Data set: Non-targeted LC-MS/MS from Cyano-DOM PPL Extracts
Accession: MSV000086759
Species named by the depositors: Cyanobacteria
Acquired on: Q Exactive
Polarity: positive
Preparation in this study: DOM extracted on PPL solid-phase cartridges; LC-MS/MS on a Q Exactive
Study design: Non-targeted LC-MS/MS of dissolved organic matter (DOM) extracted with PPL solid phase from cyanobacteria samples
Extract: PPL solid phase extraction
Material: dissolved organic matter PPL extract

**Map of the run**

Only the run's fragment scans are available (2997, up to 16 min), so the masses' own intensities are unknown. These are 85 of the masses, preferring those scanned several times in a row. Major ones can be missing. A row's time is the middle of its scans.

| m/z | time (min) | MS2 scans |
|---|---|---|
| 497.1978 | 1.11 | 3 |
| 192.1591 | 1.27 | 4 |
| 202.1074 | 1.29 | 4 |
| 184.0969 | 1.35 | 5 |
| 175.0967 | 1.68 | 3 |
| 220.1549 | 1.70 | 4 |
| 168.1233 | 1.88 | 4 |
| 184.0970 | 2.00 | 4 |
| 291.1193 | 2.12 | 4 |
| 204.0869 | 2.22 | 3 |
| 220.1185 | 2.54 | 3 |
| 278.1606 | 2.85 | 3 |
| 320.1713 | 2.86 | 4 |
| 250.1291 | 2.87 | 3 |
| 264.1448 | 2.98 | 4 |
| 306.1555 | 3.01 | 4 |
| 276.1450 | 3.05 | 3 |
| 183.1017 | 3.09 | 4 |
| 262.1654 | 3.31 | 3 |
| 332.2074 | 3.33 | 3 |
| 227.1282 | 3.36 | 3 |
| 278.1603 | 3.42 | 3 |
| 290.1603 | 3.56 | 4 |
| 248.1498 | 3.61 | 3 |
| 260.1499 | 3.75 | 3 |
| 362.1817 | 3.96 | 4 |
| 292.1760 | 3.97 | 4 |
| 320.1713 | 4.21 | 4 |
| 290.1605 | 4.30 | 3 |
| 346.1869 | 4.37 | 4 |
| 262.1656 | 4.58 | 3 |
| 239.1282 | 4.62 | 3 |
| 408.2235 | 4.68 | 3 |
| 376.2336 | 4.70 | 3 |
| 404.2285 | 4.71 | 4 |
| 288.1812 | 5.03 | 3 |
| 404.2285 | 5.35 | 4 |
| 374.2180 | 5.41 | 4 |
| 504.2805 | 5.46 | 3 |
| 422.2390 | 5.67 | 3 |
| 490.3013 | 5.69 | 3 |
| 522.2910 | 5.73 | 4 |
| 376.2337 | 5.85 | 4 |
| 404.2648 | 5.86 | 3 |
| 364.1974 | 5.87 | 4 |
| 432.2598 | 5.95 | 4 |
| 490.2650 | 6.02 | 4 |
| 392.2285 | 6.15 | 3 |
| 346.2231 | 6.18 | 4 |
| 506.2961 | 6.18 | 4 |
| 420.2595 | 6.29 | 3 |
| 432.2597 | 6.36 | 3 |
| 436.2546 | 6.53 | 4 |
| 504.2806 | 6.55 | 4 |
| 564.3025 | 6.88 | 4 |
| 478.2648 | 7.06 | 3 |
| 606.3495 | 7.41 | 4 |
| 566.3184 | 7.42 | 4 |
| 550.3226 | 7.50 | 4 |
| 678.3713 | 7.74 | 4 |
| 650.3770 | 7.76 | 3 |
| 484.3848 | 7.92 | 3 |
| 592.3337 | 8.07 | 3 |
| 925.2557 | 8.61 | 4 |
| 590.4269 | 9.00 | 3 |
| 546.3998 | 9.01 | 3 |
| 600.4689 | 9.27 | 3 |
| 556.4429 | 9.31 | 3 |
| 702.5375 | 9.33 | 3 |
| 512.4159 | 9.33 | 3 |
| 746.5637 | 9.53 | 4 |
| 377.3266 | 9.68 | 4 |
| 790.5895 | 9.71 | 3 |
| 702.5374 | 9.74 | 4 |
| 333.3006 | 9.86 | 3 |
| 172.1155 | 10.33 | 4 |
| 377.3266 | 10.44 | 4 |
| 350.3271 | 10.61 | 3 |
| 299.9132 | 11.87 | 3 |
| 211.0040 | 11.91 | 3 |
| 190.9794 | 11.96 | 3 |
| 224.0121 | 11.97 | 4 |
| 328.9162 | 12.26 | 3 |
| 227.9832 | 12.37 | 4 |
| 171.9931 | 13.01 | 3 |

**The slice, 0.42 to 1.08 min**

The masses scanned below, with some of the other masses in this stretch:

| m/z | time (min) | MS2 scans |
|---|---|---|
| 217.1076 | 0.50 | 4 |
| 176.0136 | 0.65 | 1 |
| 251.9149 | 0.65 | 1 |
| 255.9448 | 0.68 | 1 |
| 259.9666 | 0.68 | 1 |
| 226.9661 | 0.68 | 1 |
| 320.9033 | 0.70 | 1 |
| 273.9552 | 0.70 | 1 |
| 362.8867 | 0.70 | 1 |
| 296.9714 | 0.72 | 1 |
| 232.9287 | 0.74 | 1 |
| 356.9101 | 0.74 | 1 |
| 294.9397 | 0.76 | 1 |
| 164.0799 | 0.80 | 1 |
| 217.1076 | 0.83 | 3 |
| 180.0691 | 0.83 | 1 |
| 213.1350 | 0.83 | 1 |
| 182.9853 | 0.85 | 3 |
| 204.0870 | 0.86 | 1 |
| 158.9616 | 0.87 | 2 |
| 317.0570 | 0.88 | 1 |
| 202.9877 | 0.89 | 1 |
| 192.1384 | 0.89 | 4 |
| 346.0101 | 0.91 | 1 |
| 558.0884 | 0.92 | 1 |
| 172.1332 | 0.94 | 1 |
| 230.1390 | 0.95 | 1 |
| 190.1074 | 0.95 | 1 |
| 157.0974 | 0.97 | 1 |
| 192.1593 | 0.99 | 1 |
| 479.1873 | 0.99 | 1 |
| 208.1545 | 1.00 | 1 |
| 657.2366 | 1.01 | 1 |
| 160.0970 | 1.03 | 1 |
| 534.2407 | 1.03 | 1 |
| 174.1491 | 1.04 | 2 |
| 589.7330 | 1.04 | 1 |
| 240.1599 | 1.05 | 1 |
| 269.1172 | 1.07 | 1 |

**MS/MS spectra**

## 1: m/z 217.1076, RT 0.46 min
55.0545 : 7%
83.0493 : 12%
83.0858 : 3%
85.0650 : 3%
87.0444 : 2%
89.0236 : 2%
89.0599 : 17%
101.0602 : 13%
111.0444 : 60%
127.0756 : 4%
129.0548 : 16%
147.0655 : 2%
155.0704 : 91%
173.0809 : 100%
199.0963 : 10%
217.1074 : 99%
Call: Ion formula C10H17O5+; adduct and structure open.
Annotated peaks:
- m/z 55.0545 C4H7+
- m/z 83.0493 C5H7O+
- m/z 89.0599 C4H9O2+
- m/z 101.0602 C5H9O2+
- m/z 111.0444 C6H7O2+
- m/z 127.0756 C7H11O2+
- m/z 129.0548 C6H9O3+
- m/z 155.0704 C8H11O3+
- m/z 173.0809 C8H13O4+
- m/z 199.0963 C10H15O4+
- m/z 217.1074 C10H17O5+ (precursor)

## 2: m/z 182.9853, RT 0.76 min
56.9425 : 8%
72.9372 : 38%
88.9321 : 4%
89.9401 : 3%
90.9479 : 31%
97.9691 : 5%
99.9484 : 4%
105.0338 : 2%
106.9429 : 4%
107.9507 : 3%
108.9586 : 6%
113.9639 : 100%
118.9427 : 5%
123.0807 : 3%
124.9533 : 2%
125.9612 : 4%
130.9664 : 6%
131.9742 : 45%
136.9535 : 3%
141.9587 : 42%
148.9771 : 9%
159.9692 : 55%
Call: Likely inorganic or metal-containing ion.

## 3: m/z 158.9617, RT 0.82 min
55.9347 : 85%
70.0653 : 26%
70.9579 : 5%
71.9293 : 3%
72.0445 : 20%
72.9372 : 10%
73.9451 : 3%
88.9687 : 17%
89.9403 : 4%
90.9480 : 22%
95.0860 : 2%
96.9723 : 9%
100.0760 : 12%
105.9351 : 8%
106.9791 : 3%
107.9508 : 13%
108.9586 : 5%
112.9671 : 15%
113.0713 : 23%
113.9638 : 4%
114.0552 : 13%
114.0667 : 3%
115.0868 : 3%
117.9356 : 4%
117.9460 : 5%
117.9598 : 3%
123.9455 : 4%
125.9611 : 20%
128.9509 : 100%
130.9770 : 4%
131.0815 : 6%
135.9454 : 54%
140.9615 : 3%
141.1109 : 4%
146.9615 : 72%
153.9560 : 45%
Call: Likely salt cluster ion.

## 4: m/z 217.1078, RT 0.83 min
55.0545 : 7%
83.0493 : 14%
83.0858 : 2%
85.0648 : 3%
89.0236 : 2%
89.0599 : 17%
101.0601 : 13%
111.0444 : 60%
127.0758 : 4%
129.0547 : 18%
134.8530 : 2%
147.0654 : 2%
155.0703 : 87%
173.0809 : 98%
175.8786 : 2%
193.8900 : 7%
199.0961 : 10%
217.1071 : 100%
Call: [M+H]+ of C10H16O5; a weak lead is Lactone G (AA-DEG), O=C1CCCCC(=O)OCCOCCO1 or something close to it.
Structure candidates for C10H16O5 [M+H]+, most likely first:
- Lactone G (AA-DEG), O=C1CCCCC(=O)OCCOCCO1 (0.31)
- something else (0.69)
Annotated peaks:
- m/z 55.0545 C4H7+
- m/z 83.0493 C5H7O+
- m/z 89.0599 C4H9O2+
- m/z 101.0601 C5H9O2+
- m/z 111.0444 C6H7O2+
- m/z 129.0547 C6H9O3+
- m/z 155.0703 C8H11O3+
- m/z 173.0809 C8H13O4+
- m/z 199.0961 C10H15O4+
- m/z 217.1071 C10H17O5+ (precursor)

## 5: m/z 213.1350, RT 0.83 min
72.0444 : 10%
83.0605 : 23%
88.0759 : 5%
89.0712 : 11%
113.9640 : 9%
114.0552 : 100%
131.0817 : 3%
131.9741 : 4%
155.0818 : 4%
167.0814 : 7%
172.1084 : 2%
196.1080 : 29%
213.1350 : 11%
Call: C9H17N4O2+; most likely C9H16N4O2 as [M+H]+. No structure assigned. Likely class: Carboxylic acids and derivatives.
Structure candidates for C9H16N4O2 [M+H]+, most likely first:
- N#CCCNCCC(=O)NCCC(N)=O (in silico) (0.17)
- something else (0.83)
Annotated peaks:
- m/z 72.0444 C3H6NO+
- m/z 83.0605 C4H7N2+
- m/z 88.0759 C4H10NO+
- m/z 89.0712 C3H9N2O+
- m/z 114.0552 C5H8NO2+
- m/z 167.0814 C8H11N2O2+
- m/z 196.1080 C9H14N3O2+
- m/z 213.1350 C9H17N4O2+ (precursor)

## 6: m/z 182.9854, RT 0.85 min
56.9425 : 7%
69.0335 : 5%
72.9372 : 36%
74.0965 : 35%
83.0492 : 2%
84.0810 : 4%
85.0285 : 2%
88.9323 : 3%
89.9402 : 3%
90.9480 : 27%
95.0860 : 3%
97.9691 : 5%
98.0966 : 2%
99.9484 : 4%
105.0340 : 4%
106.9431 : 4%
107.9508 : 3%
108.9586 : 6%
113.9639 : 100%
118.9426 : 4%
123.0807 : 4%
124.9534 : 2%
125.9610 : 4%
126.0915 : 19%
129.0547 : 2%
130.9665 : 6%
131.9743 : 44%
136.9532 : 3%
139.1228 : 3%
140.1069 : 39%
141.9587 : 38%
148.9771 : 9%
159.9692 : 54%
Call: Likely inorganic or metal-containing ion.

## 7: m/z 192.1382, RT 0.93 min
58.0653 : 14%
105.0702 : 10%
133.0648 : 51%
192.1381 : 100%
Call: Ion formula C12H18NO+; adduct and structure open.
Annotated peaks:
- m/z 58.0653 C3H8N+
- m/z 105.0702 C8H9+
- m/z 133.0648 C9H9O+
- m/z 192.1381 C12H18NO+ (precursor)

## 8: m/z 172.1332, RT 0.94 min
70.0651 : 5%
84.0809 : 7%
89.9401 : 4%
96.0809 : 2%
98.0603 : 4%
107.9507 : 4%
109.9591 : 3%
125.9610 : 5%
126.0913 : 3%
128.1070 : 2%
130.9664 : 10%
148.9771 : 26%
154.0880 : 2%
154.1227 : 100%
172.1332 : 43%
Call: C9H18NO2+; most likely C9H17NO2 as [M+H]+. No structure assigned.
Annotated peaks:
- m/z 70.0651 C4H8N+
- m/z 84.0809 C5H10N+
- m/z 154.1227 C9H16NO+
- m/z 172.1332 C9H18NO2+ (precursor)

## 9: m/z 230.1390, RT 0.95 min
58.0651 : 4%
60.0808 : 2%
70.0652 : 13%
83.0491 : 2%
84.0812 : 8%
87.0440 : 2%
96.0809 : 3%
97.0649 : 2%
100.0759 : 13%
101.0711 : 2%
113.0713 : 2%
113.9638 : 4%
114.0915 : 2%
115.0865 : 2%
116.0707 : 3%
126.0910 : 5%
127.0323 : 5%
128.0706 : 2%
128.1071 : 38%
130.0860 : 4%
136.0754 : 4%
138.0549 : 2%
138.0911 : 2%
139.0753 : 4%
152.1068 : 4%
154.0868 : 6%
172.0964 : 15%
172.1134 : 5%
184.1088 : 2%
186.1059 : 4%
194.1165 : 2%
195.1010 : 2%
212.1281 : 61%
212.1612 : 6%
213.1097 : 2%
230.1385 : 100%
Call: C11H20NO4+; most likely C11H19NO4 as [M+H]+. No structure assigned.
Annotated peaks:
- m/z 58.0651 C3H8N+
- m/z 70.0652 C4H8N+
- m/z 84.0812 C5H10N+
- m/z 96.0809 C6H10N+
- m/z 100.0759 C5H10NO+
- m/z 116.0707 C5H10NO2+
- m/z 126.0910 C7H12NO+
- m/z 128.1071 C7H14NO+
- m/z 130.0860 C6H12NO2+
- m/z 136.0754 C8H10NO+
- m/z 139.0753 C8H11O2+
- m/z 152.1068 C9H14NO+
- m/z 154.0868 C8H12NO2+
- m/z 172.0964 C8H14NO3+
- m/z 194.1165 C11H16NO2+
- m/z 195.1010 C11H15O3+
- m/z 212.1281 C11H18NO3+
- m/z 230.1385 C11H20NO4+ (precursor)

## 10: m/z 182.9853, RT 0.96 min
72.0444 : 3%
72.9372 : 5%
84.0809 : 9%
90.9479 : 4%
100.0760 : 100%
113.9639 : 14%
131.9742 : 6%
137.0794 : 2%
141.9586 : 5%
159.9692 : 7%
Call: Likely inorganic or metal-containing ion. A better scan would help confirm this.

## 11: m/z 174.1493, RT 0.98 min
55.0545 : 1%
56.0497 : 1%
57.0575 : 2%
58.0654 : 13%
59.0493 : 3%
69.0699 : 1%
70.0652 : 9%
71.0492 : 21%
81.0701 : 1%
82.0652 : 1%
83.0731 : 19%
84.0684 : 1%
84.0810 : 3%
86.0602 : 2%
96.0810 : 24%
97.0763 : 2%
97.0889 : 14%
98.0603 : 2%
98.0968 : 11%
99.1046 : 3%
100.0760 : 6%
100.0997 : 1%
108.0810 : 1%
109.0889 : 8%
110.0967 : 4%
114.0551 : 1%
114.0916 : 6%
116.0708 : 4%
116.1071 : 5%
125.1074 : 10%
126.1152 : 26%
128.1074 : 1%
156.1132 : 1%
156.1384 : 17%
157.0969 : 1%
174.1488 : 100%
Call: Ion formula C9H20NO2+; adduct and structure open. A better scan would help confirm this.
Structure candidates, most likely first:
- Triisopropanolamine, CC(O)CN(CC(C)O)CC(C)O as [M+H-H2O]+ (0.17)
- 1-(2,6-dimethylmorpholin-4-yl)propan-2-ol, CC(O)CN1CC(C)OC(C)C1 as [M+H]+ (0.05)
- something else (0.78)
Annotated peaks:
- m/z 56.0497 C3H6N+
- m/z 58.0654 C3H8N+
- m/z 59.0493 C3H7O+
- m/z 70.0652 C4H8N+
- m/z 71.0492 C4H7O+
- m/z 81.0701 C6H9+
- m/z 82.0652 C5H8N+
- m/z 84.0810 C5H10N+
- m/z 86.0602 C4H8NO+
- m/z 96.0810 C6H10N+
- m/z 98.0968 C6H12N+
- m/z 100.0760 C5H10NO+
- m/z 110.0967 C7H12N+
- m/z 114.0916 C6H12NO+
- m/z 116.0708 C5H10NO2+
- m/z 116.1071 C6H14NO+
- m/z 128.1074 C7H14NO+
- m/z 156.1384 C9H18NO+
- m/z 174.1488 C9H20NO2+ (precursor)

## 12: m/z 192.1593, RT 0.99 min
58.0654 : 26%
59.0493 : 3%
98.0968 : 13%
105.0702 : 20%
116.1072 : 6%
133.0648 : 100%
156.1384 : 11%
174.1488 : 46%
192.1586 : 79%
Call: Ion formula C9H22NO3+; adduct and structure open.
Annotated peaks:
- m/z 58.0654 C3H8N+
- m/z 98.0968 C6H12N+
- m/z 105.0702 C8H9+
- m/z 116.1072 C6H14NO+
- m/z 156.1384 C9H18NO+
- m/z 174.1488 C9H20NO2+
- m/z 192.1586 C9H22NO3+ (precursor)

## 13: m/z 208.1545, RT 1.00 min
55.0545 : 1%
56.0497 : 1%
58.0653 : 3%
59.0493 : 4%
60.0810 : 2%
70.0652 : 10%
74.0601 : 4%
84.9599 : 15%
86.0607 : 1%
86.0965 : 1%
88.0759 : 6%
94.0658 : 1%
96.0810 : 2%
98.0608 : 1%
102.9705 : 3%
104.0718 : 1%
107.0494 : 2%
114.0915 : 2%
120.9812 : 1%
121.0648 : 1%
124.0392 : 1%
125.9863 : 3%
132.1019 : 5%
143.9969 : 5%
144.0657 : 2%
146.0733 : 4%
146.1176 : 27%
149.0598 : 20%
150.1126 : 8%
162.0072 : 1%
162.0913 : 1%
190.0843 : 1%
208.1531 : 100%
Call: Ion formula C9H22NO4+; adduct and structure open.
Annotated peaks:
- m/z 58.0653 C3H8N+
- m/z 59.0493 C3H7O+
- m/z 60.0810 C3H10N+
- m/z 70.0652 C4H8N+
- m/z 74.0601 C3H8NO+
- m/z 88.0759 C4H10NO+
- m/z 96.0810 C6H10N+
- m/z 107.0494 C7H7O+
- m/z 114.0915 C6H12NO+
- m/z 132.1019 C6H14NO2+
- m/z 146.1176 C7H16NO2+
- m/z 150.1126 C6H16NO3+
- m/z 208.1531 C9H22NO4+ (precursor)

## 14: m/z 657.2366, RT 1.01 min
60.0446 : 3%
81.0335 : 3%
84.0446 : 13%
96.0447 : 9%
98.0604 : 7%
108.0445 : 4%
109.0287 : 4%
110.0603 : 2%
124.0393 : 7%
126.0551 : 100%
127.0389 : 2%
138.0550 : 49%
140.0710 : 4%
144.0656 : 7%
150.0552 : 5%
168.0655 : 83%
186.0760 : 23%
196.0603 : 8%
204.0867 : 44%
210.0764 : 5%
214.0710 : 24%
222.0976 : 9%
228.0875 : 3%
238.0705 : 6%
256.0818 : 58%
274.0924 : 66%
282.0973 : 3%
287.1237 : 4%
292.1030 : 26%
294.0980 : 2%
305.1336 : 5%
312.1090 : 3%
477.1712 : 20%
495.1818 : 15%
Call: Ion formula C25H41N2O18+; adduct and structure open. Likely class: Organooxygen compounds.
Annotated peaks:
- m/z 84.0446 C4H6NO+
- m/z 96.0447 C5H6NO+
- m/z 98.0604 C5H8NO+
- m/z 109.0287 C6H5O2+
- m/z 124.0393 C6H6NO2+
- m/z 126.0551 C6H8NO2+
- m/z 138.0550 C7H8NO2+
- m/z 140.0710 C7H10NO2+
- m/z 144.0656 C6H10NO3+
- m/z 150.0552 C8H8NO2+
- m/z 168.0655 C8H10NO3+
- m/z 186.0760 C8H12NO4+
- m/z 196.0603 C9H10NO4+
- m/z 204.0867 C8H14NO5+
- m/z 210.0764 C10H12NO4+
- m/z 214.0710 C9H12NO5+
- m/z 222.0976 C8H16NO6+
- m/z 238.0705 C11H12NO5+
- m/z 256.0818 C11H14NO6+
- m/z 274.0924 C11H16NO7+
- m/z 292.1030 C11H18NO8+
- m/z 477.1712 C19H29N2O12+
- m/z 495.1818 C19H31N2O13+

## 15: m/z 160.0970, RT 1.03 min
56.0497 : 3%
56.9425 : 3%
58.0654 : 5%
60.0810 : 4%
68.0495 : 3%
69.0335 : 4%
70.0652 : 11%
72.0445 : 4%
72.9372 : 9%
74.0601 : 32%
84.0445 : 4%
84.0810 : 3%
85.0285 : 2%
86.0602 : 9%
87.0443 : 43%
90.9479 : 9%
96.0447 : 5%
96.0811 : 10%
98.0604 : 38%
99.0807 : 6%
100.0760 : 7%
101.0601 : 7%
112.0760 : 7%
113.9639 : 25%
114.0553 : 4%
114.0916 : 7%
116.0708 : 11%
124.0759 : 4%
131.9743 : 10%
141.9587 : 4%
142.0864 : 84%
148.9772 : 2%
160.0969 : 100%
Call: Ion formula C7H14NO3+; adduct and structure open.
Annotated peaks:
- m/z 58.0654 C3H8N+
- m/z 60.0810 C3H10N+
- m/z 69.0335 C4H5O+
- m/z 70.0652 C4H8N+
- m/z 72.0445 C3H6NO+
- m/z 74.0601 C3H8NO+
- m/z 84.0445 C4H6NO+
- m/z 86.0602 C4H8NO+
- m/z 87.0443 C4H7O2+
- m/z 96.0447 C5H6NO+
- m/z 96.0811 C6H10N+
- m/z 98.0604 C5H8NO+
- m/z 99.0807 C6H11O+
- m/z 100.0760 C5H10NO+
- m/z 101.0601 C5H9O2+
- m/z 112.0760 C6H10NO+
- m/z 114.0553 C5H8NO2+
- m/z 114.0916 C6H12NO+
- m/z 116.0708 C5H10NO2+
- m/z 124.0759 C7H10NO+
- m/z 142.0864 C7H12NO2+
- m/z 160.0969 C7H14NO3+ (precursor)

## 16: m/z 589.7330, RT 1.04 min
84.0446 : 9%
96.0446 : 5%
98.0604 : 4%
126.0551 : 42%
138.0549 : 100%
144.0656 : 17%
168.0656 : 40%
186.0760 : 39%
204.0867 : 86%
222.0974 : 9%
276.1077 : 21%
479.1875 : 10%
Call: Low-mass fragments fit 144.0656 C6H10NO3+, 84.0446 C4H6NO+.

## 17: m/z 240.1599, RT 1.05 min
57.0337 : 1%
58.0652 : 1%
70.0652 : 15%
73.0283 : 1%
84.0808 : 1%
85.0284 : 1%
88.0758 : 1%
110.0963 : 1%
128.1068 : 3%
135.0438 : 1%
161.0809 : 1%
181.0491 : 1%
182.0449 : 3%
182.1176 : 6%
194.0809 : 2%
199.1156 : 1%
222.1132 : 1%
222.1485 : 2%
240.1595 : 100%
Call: Ion formula C13H22NO3+; adduct and structure open.
Annotated peaks:
- m/z 57.0337 C3H5O+
- m/z 58.0652 C3H8N+
- m/z 70.0652 C4H8N+
- m/z 73.0283 C3H5O2+
- m/z 85.0284 C4H5O2+
- m/z 88.0758 C4H10NO+
- m/z 110.0963 C7H12N+
- m/z 128.1068 C7H14NO+
- m/z 182.1176 C10H16NO2+
- m/z 222.1485 C13H20NO2+
- m/z 240.1595 C13H22NO3+ (precursor)

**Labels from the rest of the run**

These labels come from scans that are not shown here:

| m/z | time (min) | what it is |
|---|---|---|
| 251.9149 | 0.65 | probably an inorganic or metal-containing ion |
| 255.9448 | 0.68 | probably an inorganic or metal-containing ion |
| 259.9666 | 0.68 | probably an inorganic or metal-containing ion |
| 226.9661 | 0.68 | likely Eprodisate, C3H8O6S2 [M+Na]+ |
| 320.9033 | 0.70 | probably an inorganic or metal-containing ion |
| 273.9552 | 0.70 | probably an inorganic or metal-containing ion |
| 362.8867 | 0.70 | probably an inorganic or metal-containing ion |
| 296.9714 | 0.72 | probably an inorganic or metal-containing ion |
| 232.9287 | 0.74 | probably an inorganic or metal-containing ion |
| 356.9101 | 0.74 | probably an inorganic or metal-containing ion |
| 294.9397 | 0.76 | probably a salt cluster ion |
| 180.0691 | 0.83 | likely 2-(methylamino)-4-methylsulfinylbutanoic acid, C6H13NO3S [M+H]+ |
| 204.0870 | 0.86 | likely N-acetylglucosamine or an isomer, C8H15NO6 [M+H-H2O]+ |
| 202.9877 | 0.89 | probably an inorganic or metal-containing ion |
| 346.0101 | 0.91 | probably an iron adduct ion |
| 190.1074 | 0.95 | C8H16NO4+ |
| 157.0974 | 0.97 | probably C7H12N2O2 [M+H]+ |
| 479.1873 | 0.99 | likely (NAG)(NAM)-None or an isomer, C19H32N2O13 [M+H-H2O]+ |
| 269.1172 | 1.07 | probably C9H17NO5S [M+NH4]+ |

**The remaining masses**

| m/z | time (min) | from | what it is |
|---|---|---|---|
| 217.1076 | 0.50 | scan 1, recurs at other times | C10H17O5+ (perhaps background, or a peak's tail) |
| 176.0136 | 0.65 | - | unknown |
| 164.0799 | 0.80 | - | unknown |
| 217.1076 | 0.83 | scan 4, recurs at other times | tentatively Lactone G (AA-DEG) or an isomer, C10H16O5 [M+H]+, usually a lab contaminant (perhaps background, or a peak's tail) |
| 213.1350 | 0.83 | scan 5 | probably C9H16N4O2 [M+H]+ |
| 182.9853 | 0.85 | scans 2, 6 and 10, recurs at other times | probably an inorganic or metal-containing ion (perhaps background, or a peak's tail) |
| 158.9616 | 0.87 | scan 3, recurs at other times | probably a salt cluster ion (perhaps background, or a peak's tail) |
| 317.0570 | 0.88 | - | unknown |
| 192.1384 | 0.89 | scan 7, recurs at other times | C12H18NO+ (perhaps background, or a peak's tail) |
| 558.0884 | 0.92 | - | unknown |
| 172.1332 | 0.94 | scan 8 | probably C9H17NO2 [M+H]+ |
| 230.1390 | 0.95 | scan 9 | probably C11H19NO4 [M+H]+ |
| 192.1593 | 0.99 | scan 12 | C9H22NO3+ |
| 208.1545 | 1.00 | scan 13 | C9H22NO4+ |
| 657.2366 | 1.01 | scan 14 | C25H41N2O18+ |
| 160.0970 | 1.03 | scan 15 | C7H14NO3+ |
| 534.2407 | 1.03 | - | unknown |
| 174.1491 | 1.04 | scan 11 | probably C9H20NO2+ |
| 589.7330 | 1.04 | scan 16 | unknown |
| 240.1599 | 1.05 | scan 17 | C13H22NO3+ |